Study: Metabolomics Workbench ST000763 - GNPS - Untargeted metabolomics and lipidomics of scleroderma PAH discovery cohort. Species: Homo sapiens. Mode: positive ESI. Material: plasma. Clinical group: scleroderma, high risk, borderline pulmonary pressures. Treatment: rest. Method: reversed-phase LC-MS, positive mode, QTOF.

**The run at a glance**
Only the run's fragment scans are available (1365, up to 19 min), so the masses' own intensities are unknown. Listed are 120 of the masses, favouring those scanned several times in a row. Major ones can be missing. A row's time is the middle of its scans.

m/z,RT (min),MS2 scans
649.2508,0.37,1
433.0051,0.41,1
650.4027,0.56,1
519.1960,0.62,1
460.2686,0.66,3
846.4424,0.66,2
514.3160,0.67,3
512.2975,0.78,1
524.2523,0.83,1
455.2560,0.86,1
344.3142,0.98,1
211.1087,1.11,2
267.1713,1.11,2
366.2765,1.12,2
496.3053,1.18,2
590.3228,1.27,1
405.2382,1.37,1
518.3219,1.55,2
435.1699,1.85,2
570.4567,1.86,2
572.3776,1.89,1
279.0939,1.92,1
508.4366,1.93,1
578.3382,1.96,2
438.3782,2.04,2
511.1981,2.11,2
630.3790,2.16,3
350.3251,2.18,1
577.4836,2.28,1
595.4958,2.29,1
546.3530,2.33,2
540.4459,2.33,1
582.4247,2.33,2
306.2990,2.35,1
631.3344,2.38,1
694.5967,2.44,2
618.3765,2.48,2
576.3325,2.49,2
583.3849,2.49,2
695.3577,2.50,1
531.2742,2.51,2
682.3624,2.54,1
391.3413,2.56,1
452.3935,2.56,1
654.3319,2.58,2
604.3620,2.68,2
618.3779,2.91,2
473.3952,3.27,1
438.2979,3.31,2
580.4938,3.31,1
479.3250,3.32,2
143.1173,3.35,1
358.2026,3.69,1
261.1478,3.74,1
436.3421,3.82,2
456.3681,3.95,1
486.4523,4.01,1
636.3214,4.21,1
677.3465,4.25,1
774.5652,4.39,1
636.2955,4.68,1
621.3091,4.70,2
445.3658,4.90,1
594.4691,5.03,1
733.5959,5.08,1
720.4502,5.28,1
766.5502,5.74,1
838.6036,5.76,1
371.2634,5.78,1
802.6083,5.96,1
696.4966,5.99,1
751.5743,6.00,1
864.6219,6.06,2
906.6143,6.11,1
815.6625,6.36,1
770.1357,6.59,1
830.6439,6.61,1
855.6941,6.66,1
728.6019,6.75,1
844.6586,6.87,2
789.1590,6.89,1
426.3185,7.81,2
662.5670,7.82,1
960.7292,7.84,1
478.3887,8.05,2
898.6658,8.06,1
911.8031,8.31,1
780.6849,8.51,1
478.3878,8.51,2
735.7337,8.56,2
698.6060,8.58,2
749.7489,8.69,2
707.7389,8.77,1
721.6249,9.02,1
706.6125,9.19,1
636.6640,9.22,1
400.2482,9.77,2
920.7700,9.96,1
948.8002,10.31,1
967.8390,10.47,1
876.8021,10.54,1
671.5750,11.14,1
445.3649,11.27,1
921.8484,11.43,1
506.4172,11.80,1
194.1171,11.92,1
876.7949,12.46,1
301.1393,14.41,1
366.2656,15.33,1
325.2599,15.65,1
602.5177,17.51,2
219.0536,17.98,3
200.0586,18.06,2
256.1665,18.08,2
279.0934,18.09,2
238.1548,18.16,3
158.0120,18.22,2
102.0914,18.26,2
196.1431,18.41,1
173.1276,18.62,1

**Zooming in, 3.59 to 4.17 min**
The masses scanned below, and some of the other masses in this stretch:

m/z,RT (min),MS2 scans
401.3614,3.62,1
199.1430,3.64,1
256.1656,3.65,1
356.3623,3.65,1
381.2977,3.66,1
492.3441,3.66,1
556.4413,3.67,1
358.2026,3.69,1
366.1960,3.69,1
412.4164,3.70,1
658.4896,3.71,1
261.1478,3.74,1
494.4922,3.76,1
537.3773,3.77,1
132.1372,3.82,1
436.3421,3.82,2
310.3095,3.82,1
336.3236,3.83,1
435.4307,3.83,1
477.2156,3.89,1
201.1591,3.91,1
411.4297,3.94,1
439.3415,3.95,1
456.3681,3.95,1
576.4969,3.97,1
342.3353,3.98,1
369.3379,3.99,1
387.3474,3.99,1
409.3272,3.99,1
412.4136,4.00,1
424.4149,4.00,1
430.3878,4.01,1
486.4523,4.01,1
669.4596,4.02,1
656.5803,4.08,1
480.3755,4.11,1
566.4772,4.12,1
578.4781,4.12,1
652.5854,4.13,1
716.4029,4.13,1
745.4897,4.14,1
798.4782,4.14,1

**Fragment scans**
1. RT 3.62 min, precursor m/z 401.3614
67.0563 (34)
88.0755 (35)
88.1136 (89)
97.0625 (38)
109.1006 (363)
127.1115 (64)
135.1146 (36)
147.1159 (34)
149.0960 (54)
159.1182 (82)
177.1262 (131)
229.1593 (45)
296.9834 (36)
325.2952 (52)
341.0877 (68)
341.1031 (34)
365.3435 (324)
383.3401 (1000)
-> Composition C24H49O4+; not identified further. This scan alone may not settle the call.

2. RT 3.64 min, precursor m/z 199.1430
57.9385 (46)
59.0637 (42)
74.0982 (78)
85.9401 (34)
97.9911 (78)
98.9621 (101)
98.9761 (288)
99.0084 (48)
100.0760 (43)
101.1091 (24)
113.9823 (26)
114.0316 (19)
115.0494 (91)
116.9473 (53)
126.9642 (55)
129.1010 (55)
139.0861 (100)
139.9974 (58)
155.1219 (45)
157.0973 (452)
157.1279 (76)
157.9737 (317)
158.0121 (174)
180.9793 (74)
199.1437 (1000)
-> Ion formula probably C10H19N2O2+. This spectrum alone may not be enough to confirm it.

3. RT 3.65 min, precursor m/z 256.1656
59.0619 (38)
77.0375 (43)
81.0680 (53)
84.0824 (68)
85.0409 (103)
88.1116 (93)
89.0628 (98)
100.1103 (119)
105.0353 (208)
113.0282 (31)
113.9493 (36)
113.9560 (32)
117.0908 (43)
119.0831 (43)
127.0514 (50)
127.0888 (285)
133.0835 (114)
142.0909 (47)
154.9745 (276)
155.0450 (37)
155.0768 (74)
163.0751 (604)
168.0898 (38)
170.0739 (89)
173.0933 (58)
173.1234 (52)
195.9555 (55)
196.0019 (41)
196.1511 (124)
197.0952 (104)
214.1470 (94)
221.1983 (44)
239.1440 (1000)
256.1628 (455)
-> Ion formula probably C12H22N3O3+. This scan alone may not settle the call. Much of the strong signal is not assigned to this ion.

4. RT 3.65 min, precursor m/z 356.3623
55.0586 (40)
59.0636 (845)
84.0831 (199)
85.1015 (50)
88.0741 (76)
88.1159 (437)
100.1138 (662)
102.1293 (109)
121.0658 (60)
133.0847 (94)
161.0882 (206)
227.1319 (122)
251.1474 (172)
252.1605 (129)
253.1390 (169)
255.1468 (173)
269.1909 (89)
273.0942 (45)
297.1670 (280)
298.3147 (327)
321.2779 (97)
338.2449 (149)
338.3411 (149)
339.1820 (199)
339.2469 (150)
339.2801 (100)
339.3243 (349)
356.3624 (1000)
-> Fragments with one fitting formula: 121.0658 C8H9O+, 85.1015 C6H13+. No confident formula. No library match.

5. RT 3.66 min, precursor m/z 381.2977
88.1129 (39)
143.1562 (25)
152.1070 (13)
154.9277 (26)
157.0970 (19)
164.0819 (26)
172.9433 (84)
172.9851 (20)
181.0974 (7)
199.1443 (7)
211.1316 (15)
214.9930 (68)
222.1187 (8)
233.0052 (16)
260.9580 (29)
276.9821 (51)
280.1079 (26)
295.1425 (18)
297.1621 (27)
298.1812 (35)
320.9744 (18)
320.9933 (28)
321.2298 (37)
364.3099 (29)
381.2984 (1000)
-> Composition C21H42NaO4+; not identified further. Another ion of the same compound would help confirm this.

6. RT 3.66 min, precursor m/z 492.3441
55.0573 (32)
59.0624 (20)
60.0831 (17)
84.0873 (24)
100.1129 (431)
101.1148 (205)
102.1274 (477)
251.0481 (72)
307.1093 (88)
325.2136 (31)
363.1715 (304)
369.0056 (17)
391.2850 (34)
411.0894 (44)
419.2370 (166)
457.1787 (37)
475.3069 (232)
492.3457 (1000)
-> Fragments with one fitting formula: 102.1274 C6H16N+, 100.1129 C6H14N+. No confident formula. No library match.

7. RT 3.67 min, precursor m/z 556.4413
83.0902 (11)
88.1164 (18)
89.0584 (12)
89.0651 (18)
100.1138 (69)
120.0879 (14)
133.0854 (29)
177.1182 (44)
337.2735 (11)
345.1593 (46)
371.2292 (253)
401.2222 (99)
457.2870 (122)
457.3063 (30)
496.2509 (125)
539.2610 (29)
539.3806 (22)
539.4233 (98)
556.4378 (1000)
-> [M+NH4]+ of C28H58O9; a weak lead is Octaethylene glycol monododecyl ether, CCCCCCCCCCCCOCCOCCOCCOCCOCCOCCOCCOCCO or something close to it.

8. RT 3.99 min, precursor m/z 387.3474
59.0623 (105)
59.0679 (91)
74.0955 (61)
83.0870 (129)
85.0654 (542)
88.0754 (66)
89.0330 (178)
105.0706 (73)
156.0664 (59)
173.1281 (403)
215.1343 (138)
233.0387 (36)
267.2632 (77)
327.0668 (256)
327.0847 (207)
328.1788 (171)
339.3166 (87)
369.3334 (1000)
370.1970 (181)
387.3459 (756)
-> Composition C23H47O4+; not identified further.

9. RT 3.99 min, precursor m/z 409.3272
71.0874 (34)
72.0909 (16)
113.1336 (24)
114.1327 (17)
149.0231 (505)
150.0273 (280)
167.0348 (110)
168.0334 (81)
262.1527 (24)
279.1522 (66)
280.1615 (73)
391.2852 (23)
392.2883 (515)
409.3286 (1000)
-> Composition C23H46NaO4+; not identified further. Another ion of the same compound would help confirm this.

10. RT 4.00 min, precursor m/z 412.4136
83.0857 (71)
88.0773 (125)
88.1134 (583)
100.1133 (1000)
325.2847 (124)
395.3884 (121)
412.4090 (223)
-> Ion formula probably C26H54NO2+. This scan alone may not settle the call.

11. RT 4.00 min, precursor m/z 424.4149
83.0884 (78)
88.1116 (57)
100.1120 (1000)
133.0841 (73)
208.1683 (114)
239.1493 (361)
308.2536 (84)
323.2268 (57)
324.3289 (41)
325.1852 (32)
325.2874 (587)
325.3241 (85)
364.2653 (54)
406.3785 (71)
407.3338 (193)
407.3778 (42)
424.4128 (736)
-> Ion formula probably C27H54NO2+.

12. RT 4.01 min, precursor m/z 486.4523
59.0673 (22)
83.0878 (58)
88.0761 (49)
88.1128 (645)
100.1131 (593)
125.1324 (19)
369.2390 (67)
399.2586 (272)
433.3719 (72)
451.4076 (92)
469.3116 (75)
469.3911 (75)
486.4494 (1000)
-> Fragments with one fitting formula: 100.1131 C6H14N+, 88.1128 C5H14N+, 88.0761 C4H10NO+. No confident formula. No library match.

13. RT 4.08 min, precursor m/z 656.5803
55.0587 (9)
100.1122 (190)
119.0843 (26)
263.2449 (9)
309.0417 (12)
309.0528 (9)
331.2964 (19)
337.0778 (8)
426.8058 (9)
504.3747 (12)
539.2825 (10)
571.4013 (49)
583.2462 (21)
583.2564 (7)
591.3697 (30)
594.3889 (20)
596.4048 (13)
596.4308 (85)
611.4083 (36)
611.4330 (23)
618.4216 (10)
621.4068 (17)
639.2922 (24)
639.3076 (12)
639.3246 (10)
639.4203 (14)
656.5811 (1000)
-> Ion formula probably C39H78NO6+.

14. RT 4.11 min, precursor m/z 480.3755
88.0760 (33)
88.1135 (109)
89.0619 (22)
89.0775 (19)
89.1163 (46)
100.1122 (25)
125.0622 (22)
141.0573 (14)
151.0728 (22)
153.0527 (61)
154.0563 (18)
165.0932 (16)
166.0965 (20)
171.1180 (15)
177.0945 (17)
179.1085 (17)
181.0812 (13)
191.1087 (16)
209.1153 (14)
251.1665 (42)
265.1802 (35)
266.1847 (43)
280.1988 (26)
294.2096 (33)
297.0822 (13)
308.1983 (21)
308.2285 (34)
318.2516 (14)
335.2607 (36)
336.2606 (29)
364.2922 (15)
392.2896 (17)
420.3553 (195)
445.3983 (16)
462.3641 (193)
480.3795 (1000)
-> Neutral losses: H2O to 462.3641, C2H4O2 to 420.3553. Fragments with one fitting formula: 100.1122 C6H14N+, 88.0760 C4H10NO+. No confident formula. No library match.

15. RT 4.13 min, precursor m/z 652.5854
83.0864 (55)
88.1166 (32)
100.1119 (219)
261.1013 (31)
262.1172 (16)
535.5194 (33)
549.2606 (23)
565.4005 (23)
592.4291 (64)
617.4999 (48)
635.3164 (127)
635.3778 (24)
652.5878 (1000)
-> Ion formula probably C40H78NO5+. This scan alone may not settle the call.

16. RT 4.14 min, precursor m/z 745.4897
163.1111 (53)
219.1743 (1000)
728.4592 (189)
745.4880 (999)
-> [M+NH4]+ of C44H61N3O6; best candidate, uncertain: CC(C)(C)c1cc(Cn2c(=O)n(Cc3cc(C(C)(C)C)c(O)c(C(C)(C)C)c3)c(=O)n(Cc3cc(C(C)(C)C)c(O)c(C(C)(C)C)c3)c2=O)ccc1O. Likely class: Benzene and substituted derivatives.
Chance of each structure for C44H61N3O6 [M+NH4]+:
CC(C)(C)c1cc(Cn2c(=O)n(Cc3cc(C(C)(C)C)c(O)c(C(C)(C)C)c3)c(=O)n(Cc3cc(C(C)(C)C)c(O)c(C(C)(C)C)c3)c2=O)ccc1O (67%)
not listed (33%)
Peaks:
163.1111 C11H15O+
219.1743 C15H23O+
728.4592 C44H62N3O6+
745.4880 C44H65N4O6+ precursor

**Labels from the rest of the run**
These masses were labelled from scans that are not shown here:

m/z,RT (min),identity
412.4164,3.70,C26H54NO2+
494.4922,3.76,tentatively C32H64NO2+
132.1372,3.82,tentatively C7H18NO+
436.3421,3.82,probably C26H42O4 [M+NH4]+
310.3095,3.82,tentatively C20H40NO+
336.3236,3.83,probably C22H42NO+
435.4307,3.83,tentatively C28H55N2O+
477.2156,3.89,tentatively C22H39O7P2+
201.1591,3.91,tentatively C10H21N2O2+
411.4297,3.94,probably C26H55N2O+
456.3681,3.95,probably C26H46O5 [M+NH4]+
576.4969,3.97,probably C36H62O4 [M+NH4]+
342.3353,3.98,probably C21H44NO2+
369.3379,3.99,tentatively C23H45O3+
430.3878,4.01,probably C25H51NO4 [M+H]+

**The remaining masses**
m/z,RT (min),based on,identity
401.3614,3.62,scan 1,probably C24H49O4+
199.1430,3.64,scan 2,tentatively C10H19N2O2+
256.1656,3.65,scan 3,tentatively C12H22N3O3+ (the spectrum may be mixed)
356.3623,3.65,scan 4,unassigned
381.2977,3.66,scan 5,probably C21H42NaO4+
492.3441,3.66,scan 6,unassigned
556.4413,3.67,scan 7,"tentatively Octaethylene glycol monododecyl ether or an isomer, C28H58O9 [M+NH4]+, usually a lab contaminant"
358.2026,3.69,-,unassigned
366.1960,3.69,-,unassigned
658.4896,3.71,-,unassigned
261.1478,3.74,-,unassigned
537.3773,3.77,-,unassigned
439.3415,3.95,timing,probably [M+H]+ of the molecule that gives 456.3681 (C26H46O5)
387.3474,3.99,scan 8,probably C23H47O4+
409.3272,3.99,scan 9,probably C23H46NaO4+
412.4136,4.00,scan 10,tentatively C26H54NO2+
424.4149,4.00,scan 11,tentatively C27H54NO2+
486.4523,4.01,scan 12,unassigned
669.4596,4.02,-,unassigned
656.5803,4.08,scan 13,tentatively C39H78NO6+
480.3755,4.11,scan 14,unassigned
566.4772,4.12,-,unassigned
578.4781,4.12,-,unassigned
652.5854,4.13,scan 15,tentatively C40H78NO5+
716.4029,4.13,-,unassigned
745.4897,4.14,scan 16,"tentatively CC(C)(C)c1cc(Cn2c(=O)n(Cc3cc(C(C)(C)C)c(O)c(C(C)(C)C)c3)c(=O)n(Cc3cc(C(C)(C)C)c(O)c(C(C)(C)C)c3)c2=O)ccc1O, C44H61N3O6 [M+NH4]+, usually a lab contaminant"
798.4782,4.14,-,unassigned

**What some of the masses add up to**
- At 3.95 min, 2 masses probably come from one molecule, C26H46O5: 456.3681 [M+NH4]+ and 439.3415 [M+H]+.